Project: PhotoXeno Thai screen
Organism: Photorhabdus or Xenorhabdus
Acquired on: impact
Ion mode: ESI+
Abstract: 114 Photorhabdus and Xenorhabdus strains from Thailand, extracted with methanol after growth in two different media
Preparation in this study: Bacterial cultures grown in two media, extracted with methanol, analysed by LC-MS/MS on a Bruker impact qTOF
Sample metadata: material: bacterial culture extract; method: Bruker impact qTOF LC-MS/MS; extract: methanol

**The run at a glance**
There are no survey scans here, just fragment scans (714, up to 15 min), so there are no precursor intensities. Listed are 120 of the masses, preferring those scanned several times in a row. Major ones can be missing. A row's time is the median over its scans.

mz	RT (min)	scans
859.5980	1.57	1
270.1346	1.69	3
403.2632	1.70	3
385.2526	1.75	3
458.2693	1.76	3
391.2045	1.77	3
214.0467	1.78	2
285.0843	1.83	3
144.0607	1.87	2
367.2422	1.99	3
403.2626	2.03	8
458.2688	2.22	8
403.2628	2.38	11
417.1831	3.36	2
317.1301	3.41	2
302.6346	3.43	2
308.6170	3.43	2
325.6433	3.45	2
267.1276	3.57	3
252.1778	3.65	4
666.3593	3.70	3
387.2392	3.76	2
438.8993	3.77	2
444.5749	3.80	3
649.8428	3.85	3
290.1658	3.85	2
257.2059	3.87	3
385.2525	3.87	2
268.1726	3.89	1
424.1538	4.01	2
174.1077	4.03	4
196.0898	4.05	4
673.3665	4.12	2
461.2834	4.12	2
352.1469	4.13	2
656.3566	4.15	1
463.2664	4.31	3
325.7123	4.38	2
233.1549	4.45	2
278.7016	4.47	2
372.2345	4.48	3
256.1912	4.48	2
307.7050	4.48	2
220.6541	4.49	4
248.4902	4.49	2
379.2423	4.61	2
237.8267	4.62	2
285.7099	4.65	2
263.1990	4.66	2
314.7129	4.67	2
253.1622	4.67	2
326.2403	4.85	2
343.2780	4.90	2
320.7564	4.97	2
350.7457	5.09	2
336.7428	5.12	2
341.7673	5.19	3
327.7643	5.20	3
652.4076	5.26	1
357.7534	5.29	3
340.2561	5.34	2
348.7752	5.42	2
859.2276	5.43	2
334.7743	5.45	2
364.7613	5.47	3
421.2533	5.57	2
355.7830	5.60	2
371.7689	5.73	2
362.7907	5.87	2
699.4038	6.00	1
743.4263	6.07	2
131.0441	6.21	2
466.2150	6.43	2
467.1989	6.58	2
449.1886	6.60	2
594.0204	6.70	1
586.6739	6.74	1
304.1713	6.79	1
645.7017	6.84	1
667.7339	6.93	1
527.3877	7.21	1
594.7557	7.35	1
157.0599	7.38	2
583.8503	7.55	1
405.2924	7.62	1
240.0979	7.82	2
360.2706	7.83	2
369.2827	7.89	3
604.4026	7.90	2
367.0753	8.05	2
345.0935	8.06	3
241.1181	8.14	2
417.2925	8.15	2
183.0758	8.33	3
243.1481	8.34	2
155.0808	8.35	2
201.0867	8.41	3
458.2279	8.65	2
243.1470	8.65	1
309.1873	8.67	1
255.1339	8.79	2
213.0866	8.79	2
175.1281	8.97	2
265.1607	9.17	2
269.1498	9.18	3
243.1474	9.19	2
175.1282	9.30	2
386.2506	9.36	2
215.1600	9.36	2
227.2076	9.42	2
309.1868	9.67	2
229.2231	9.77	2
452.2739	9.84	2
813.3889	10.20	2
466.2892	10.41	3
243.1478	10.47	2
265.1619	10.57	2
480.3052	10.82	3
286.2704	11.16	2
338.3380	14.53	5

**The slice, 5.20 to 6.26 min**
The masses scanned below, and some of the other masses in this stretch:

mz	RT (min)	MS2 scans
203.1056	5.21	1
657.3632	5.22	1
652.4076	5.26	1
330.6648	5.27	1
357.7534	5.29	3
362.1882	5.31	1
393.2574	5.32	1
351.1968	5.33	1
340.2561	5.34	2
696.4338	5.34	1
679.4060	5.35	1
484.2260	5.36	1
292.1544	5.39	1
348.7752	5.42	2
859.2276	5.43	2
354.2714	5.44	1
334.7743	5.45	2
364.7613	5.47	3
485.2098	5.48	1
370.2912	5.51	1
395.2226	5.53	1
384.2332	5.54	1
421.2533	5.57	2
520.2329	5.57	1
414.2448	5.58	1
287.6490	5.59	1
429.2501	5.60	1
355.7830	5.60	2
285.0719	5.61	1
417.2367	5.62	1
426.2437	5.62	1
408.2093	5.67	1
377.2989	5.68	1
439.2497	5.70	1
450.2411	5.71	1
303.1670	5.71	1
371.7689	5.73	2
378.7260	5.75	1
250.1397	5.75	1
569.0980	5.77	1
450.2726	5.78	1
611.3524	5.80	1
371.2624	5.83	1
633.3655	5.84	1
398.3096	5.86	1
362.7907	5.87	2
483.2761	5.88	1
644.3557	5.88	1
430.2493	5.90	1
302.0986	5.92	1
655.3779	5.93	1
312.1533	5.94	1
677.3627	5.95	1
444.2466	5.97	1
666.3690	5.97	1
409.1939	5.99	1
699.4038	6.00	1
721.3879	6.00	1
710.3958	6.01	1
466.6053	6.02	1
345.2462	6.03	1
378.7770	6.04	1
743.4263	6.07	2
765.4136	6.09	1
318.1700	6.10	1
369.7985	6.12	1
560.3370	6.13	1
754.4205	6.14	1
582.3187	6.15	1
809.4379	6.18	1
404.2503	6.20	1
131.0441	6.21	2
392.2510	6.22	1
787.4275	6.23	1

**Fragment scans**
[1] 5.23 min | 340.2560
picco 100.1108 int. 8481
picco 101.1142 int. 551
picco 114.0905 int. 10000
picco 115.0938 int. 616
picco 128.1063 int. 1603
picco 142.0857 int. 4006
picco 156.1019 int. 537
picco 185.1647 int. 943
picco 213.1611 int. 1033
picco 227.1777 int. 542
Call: Low-mass fragments fit 100.1108 C6H14N+. Formula candidates: C18H34N3O3+, score 0.23.

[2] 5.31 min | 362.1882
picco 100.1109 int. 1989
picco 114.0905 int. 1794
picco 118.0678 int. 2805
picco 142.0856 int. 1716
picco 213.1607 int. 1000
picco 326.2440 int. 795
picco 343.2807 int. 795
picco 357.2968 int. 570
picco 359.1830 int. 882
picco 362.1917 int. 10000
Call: Low-mass fragments fit 100.1109 C6H14N+.

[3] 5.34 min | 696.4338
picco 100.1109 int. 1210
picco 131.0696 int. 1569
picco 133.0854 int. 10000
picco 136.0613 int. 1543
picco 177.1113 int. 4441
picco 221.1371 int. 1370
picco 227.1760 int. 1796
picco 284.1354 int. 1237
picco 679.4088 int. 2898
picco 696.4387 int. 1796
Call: [M+NH4]+ of C30H62O16, probably HO-PEG15-OH, OCCOCCOCCOCCOCCOCCOCCOCCOCCOCCOCCOCCOCCOCCOCCO.
Peak formulas, by exact mass: 696.4387 precursor; 679.4088 C30H63O16+ (loss of NH3); 284.1354 C10H22NO8+; 227.1760 C17H23+; 221.1371 C10H21O5+; 177.1113 C8H17O4+; 133.0854 C6H13O3+; 131.0696 C6H11O3+
Candidates for C30H62O16 [M+NH4]+, with the chance of each: HO-PEG15-OH, OCCOCCOCCOCCOCCOCCOCCOCCOCCOCCOCCOCCOCCOCCOCCO: 0.83; other: 0.17

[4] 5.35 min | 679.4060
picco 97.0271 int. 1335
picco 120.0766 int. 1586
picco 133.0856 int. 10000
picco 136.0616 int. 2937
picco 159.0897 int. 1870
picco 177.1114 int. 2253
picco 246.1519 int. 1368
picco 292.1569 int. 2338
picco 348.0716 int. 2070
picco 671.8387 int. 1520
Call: Comes out with scan 3, and the two masses fit one molecule, C30H62O16, as [M+NH4]+ there and [M+H]+ here. [M+H]+ of C30H62O16, probably HO-PEG15-OH, OCCOCCOCCOCCOCCOCCOCCOCCOCCOCCOCCOCCOCCOCCOCCO. A better scan would help confirm this.
Peak formulas, by exact mass: 177.1114 C8H17O4+; 133.0856 C6H13O3+; 97.0271 C5H5O2+
Candidates for C30H62O16 [M+H]+, with the chance of each: HO-PEG15-OH, OCCOCCOCCOCCOCCOCCOCCOCCOCCOCCOCCOCCOCCOCCOCCO: 0.78; other: 0.22

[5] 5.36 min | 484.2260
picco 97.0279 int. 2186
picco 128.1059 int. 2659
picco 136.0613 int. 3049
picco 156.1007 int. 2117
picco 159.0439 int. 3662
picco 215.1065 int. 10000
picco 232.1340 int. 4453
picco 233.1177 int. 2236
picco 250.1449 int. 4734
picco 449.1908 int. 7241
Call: Ion C22H34N3O9+, likely [M+NH4]+ of C22H30N2O9; structure open.
Peak formulas, by exact mass: 449.1908 C22H29N2O8+ (loss of H2O + NH3); 233.1177 C14H17O3+; 232.1340 C14H18NO2+; 215.1065 C14H15O2+; 159.0439 C10H7O2+; 156.1007 C8H14NO2+; 136.0613 C4H10NO4+; 128.1059 C7H14NO+; 97.0279 C5H5O2+

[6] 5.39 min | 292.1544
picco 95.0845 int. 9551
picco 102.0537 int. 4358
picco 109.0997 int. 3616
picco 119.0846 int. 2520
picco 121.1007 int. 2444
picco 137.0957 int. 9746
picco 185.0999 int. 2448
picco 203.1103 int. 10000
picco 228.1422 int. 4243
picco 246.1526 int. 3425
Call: Ion C13H26NO4S+, likely [M+H]+ of C13H25NO4S; structure open.
Peak formulas, by exact mass: 246.1526 C12H24NO2S+ (loss of CH2O2); 228.1422 C12H22NOS+ (loss of CH2O2 + H2O); 203.1103 C10H19O2S+ (loss of C3H7NO2); 185.0999 C10H17OS+; 137.0957 C9H13O+; 121.1007 C9H13+; 119.0846 C9H11+; 109.0997 C8H13+; 102.0537 C4H8NO2+; 95.0845 C7H11+
Candidates for C13H25NO4S [M+H]+, with the chance of each: NC(CCSCCCCCCCCC(=O)O)C(=O)O (in silico): 0.15; other: 0.85

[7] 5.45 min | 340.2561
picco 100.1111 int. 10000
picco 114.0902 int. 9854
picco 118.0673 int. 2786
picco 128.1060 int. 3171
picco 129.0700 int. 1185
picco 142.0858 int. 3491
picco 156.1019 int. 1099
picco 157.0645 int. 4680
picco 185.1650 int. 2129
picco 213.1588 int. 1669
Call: Low-mass fragments fit 100.1111 C6H14N+. Formula candidates: C18H34N3O3+, score 0.18.

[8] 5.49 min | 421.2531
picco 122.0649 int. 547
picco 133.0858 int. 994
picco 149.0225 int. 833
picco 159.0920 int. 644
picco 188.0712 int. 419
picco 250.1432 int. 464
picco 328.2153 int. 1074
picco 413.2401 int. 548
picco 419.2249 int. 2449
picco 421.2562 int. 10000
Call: No annotation.

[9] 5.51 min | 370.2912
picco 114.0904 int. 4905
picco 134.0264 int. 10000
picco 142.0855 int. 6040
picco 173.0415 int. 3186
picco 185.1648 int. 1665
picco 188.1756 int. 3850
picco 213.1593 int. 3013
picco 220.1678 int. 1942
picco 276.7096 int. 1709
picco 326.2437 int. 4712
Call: Ion formula probably C21H40NO4+. A better scan would help confirm this.
Peak formulas, by exact mass: 142.0855 C7H12NO2+; 114.0904 C6H12NO+

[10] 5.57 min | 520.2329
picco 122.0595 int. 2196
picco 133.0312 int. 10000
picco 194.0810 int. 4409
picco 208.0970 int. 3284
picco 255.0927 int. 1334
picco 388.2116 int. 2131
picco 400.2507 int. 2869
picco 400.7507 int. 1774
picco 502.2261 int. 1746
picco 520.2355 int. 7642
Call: Neutral losses: H2O to 502.2261. Formula candidates: C27H38NO7S+, score 0.43.

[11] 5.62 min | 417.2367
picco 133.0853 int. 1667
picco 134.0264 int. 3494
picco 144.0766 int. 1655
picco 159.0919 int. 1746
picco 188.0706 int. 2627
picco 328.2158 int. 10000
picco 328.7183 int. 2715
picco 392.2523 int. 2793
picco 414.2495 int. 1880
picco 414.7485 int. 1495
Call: Ion C23H33N2O5+, likely [M+H]+ of C23H32N2O5; structure open. A better scan would help confirm this.
Peak formulas, by exact mass: 188.0706 C11H10NO2+; 159.0919 C10H11N2+

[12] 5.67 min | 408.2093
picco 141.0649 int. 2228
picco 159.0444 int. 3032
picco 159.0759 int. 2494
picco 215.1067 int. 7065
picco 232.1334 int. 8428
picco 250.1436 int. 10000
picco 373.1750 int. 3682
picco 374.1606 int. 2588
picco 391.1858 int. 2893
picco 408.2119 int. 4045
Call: Ion C20H30N3O6+, likely [M+H]+ of C20H29N3O6; structure open.
Peak formulas, by exact mass: 408.2119 precursor; 391.1858 C20H27N2O6+ (loss of NH3); 373.1750 C20H25N2O5+ (loss of H2O + NH3); 250.1436 C14H20NO3+; 232.1334 C14H18NO2+; 215.1067 C14H15O2+; 159.0759 C6H11N2O3+; 159.0444 C10H7O2+; 141.0649 C6H9N2O2+
Candidates for C20H29N3O6 [M+H]+, with the chance of each: CC(C)CC(NC(=O)CC(O)C(N)CC(N)=O)C1Cc2cccc(O)c2C(=O)O1 (in silico): 0.11; other: 0.89

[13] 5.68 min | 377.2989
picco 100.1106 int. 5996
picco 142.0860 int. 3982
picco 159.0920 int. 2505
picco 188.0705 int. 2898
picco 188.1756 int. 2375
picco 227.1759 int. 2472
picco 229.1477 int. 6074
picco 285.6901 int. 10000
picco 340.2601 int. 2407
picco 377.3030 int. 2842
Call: Low-mass fragments fit 100.1106 C6H14N+.

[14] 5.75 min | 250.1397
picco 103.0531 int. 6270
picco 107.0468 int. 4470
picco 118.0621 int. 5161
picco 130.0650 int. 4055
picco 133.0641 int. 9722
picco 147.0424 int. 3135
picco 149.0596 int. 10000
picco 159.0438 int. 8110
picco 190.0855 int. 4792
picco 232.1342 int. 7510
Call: Composition C14H20NO3+; not identified further. A better scan would help confirm this.
Peak formulas, by exact mass: 232.1342 C14H18NO2+ (loss of H2O); 190.0855 C11H12NO2+ (loss of C3H8O); 149.0596 C9H9O2+; 147.0424 C9H7O2+; 133.0641 C9H9O+; 130.0650 C9H8N+; 107.0468 C7H7O+; 103.0531 C8H7+

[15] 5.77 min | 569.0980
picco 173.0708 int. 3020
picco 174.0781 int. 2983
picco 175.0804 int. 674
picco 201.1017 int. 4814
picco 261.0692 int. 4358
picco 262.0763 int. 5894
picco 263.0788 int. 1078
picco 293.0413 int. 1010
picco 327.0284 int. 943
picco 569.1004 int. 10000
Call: Ion formula probably C30H19ClFN4O5+.

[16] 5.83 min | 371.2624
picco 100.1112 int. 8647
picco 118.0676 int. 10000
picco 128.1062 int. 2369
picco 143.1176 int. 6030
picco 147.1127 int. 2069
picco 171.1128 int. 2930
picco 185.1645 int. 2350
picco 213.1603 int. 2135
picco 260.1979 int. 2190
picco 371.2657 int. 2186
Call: Ion formula probably C23H35N2O2+. A better scan would help confirm this.
Peak formulas, by exact mass: 371.2657 precursor; 260.1979 C17H26NO+; 185.1645 C10H21N2O+; 171.1128 C8H15N2O2+; 147.1127 C6H15N2O2+; 143.1176 C7H15N2O+; 128.1062 C7H14NO+; 100.1112 C6H14N+

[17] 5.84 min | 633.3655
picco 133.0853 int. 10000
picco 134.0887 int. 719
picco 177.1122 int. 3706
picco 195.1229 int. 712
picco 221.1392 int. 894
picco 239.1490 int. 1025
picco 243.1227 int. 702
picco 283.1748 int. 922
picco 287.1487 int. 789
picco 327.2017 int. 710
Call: Ion formula probably C28H57O15+. A better scan would help confirm this.
Peak formulas, by exact mass: 327.2017 C14H31O8+; 287.1487 C14H23O6+; 283.1748 C12H27O7+; 243.1227 C12H19O5+; 239.1490 C10H23O6+; 221.1392 C10H21O5+; 195.1229 C8H19O5+; 177.1122 C8H17O4+; 133.0853 C6H13O3+
Candidates for C28H56O15 [M+H]+, with the chance of each: COC(=O)CCOCCOCCOCCOCCOCCOCCOCCOCCOCCOCCOCCOCCO: 0.27; CC(=O)OCCOCCOCCOCCOCCOCCOCCOCCOCCOCCOCCOCCOCCO: 0.07; other: 0.66

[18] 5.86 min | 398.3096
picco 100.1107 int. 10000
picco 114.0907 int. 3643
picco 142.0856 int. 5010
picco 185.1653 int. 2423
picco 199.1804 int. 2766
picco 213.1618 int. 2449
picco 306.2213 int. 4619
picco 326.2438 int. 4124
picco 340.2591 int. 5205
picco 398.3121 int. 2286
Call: Low-mass fragments fit 100.1107 C6H14N+.

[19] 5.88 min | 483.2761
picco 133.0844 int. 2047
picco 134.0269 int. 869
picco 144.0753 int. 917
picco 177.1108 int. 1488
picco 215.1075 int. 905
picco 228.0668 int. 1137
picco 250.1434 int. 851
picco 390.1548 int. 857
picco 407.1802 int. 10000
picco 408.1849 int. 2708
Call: Unassigned.

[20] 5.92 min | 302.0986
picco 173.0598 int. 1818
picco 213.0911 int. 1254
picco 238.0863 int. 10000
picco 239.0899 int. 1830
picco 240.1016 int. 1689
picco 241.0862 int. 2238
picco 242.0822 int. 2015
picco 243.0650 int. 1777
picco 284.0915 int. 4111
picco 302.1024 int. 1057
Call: Likely metal adduct ion.

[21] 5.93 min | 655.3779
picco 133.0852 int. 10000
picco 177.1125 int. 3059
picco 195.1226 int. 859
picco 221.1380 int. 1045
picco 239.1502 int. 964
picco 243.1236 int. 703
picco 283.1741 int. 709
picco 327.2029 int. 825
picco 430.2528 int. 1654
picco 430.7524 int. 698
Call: Formula candidates: C38H55O9+, score 0.25.

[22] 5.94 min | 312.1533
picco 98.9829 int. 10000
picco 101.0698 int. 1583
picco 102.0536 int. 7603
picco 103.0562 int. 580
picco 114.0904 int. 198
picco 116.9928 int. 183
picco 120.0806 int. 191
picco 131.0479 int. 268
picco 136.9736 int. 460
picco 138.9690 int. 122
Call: Low-mass fragments fit 102.0536 C4H8NO2+, 101.0698 C4H9N2O+.

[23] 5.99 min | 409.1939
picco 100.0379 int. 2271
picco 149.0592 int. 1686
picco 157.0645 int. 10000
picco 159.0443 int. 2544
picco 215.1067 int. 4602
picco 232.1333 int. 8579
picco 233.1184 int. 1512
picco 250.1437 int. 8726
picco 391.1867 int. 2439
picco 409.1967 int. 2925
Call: Ion C20H29N2O7+, likely [M+H]+ of C20H28N2O7; structure open.
Peak formulas, by exact mass: 409.1967 precursor; 391.1867 C20H27N2O6+ (loss of H2O); 250.1437 C14H20NO3+; 232.1333 C14H18NO2+; 215.1067 C14H15O2+; 159.0443 C10H7O2+; 157.0645 C11H9O+; 149.0592 C9H9O2+; 100.0379 C4H6NO2+
Candidates, with the chance of each: Bacillcoumacin B, CC(=O)NCC(O)C(O)C(=O)NC(CC(C)C)C1Cc2cccc(O)c2C(=O)O1 as [M+H]+: 0.06; Bacillcoumacin D, CC(C)CC(NC(=O)C(O)C1CCC(=O)O1)C1Cc2cccc(O)c2C(=O)O1 as [M+NH4]+: 0.04; other: 0.90

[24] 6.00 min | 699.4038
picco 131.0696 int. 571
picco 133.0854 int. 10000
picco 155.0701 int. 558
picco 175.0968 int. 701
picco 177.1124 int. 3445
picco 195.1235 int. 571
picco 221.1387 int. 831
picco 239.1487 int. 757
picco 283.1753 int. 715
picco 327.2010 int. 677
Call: Formula candidates: C40H59O10+, score 0.31.

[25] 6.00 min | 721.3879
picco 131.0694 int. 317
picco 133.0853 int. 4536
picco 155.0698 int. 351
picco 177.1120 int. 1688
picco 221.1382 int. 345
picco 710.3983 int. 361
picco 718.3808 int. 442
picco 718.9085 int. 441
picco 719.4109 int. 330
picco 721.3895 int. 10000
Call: Formula candidates: C42H57O10+, score 0.20; C35H61O15+, score 0.09.

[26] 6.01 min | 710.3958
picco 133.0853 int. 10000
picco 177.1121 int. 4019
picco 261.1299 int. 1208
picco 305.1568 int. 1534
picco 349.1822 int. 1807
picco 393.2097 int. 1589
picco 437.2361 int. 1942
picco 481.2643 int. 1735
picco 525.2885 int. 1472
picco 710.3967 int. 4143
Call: Formula candidates: C33H60NO15+, score 0.10.

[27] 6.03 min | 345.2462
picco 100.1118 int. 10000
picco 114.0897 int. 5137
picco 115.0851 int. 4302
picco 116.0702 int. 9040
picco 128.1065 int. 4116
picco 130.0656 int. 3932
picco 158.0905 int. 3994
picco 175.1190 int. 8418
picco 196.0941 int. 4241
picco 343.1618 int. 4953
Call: Ion C16H33N4O4+, likely [M+H]+ of C16H32N4O4; structure open. A better scan would help confirm this.
Peak formulas, by exact mass: 175.1190 C6H15N4O2+; 158.0905 C6H12N3O2+; 130.0656 C9H8N+; 128.1065 C7H14NO+; 116.0702 C5H10NO2+; 115.0851 C5H11N2O+; 114.0897 C6H12NO+; 100.1118 C6H14N+
Candidates for C16H32N4O4 [M+H]+, with the chance of each: CCCCCCCC(O)CC(=O)NC(CCCNC(=N)N)C(=O)O (in silico): 0.19; other: 0.81

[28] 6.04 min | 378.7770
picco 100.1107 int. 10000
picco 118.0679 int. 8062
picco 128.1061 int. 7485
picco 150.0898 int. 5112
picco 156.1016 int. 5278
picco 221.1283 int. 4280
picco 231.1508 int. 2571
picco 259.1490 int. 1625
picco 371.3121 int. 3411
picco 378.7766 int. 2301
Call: Low-mass fragments fit 100.1107 C6H14N+.

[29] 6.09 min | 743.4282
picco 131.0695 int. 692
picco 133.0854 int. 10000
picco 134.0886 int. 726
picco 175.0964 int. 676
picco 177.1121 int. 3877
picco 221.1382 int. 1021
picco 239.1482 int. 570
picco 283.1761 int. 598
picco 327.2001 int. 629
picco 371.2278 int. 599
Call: Formula candidates: C42H63O11+, score 0.17.

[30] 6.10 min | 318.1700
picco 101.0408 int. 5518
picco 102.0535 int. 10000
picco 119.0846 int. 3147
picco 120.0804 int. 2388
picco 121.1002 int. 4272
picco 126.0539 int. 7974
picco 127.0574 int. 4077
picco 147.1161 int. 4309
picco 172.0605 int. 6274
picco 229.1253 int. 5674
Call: Formula candidates: C15H28NO4S+, score 0.70. The first would be C15H27NO4S as [M+H]+. Assuming C15H28NO4S+: fragments: 229.1253 C12H21O2S+, 172.0605 C7H10NO4+, 147.1161 C11H15+, 127.0574 C7H11S+, 126.0539 C6H8NO2+, 121.1002 C9H13+, 120.0804 C8H10N+, 119.0846 C9H11+, 102.0535 C4H8NO2+, 101.0408 C5H9S+.

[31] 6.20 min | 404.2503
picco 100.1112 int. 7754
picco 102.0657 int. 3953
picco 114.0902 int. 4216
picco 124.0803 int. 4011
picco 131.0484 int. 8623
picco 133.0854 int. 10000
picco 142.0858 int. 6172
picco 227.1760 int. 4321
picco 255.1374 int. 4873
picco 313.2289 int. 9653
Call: Low-mass fragments fit 100.1112 C6H14N+. Formula candidates: C22H34N3O4+, score 0.12.

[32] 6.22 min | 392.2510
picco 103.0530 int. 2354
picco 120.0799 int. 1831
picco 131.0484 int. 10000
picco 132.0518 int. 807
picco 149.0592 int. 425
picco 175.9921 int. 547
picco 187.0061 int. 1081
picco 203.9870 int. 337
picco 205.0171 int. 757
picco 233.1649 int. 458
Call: Ion C21H34N3O4+, likely [M+H]+ of C21H33N3O4; structure open.
Peak formulas, by exact mass: 233.1649 C14H21N2O+; 149.0592 C9H9O2+; 131.0484 C9H7O+; 120.0799 C8H10N+; 103.0530 C8H7+

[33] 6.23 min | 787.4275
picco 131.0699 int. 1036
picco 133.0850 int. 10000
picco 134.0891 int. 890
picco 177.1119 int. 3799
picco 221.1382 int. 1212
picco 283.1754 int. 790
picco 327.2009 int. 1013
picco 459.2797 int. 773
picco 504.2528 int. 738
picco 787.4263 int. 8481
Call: Ion formula probably C36H67O18+.
Peak formulas, by exact mass: 787.4263 precursor; 459.2797 C20H43O11+; 327.2009 C14H31O8+; 283.1754 C12H27O7+; 221.1382 C10H21O5+; 177.1119 C8H17O4+; 133.0850 C6H13O3+; 131.0699 C6H11O3+

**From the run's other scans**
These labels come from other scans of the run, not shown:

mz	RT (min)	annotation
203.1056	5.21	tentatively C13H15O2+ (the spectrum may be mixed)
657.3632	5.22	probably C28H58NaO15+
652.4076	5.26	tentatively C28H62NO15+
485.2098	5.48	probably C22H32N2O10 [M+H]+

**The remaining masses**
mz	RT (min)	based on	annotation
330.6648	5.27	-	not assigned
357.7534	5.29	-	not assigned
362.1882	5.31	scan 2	not assigned
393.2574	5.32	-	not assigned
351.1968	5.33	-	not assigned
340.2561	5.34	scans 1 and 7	not assigned
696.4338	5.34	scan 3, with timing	probably [M+NH4]+ of the molecule that gives 679.4060 (likely HO-PEG15-OH), usually a lab contaminant
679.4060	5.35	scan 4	likely HO-PEG15-OH, C30H62O16 [M+H]+, usually a lab contaminant
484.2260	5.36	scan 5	probably C22H30N2O9 [M+NH4]+
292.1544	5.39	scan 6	probably C13H25NO4S [M+H]+
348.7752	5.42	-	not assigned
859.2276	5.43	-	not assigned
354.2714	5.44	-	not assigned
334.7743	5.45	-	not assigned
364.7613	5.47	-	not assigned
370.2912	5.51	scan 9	tentatively C21H40NO4+
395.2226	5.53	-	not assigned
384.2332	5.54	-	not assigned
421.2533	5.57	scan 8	not assigned
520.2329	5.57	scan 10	not assigned
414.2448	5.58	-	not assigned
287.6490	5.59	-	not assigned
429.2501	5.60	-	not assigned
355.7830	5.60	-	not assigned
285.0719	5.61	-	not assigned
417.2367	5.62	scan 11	probably C23H32N2O5 [M+H]+
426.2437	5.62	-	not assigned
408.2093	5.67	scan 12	probably C20H29N3O6 [M+H]+
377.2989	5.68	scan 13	not assigned
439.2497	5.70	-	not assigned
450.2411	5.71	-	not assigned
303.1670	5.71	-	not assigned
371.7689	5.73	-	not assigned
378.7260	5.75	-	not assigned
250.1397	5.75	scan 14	probably C14H20NO3+
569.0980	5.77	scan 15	tentatively C30H19ClFN4O5+
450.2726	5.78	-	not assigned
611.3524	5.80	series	probably an ethoxylated polymer, in a series with steps of C2H4O
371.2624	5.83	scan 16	tentatively C23H35N2O2+
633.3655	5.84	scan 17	tentatively C28H57O15+, in a PEG-type series, so probably a contaminant
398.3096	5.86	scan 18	not assigned
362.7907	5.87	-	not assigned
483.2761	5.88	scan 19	not assigned
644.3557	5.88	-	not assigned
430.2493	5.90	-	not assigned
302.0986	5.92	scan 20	probably a metal adduct ion
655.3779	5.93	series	probably an ethoxylated polymer, in a series with steps of C2H4O
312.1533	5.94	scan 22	not assigned
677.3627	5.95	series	probably an ethoxylated polymer, in a series with steps of C2H4O
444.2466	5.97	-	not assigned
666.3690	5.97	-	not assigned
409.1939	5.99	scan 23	probably C20H28N2O7 [M+H]+
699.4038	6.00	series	probably an ethoxylated polymer, in a series with steps of C2H4O
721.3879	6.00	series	probably an ethoxylated polymer, in a series with steps of C2H4O
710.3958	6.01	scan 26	not assigned
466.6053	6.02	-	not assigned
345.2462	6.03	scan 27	probably C16H32N4O4 [M+H]+
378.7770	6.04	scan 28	not assigned
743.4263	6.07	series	probably an ethoxylated polymer, in a series with steps of C2H4O
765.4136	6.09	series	probably an ethoxylated polymer, in a series with steps of C2H4O
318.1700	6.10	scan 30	not assigned
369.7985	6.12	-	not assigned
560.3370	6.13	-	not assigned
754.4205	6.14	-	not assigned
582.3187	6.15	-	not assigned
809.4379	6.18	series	probably an ethoxylated polymer, in a series with steps of C2H4O
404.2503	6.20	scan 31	not assigned
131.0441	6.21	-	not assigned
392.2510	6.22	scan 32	probably C21H33N3O4 [M+H]+
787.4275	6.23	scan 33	tentatively C36H67O18+

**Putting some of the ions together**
- At 5.35 min, 2 masses probably come from one molecule, likely HO-PEG15-OH (C30H62O16), usually a lab contaminant: 679.4060 [M+H]+ and 696.4338 [M+NH4]+.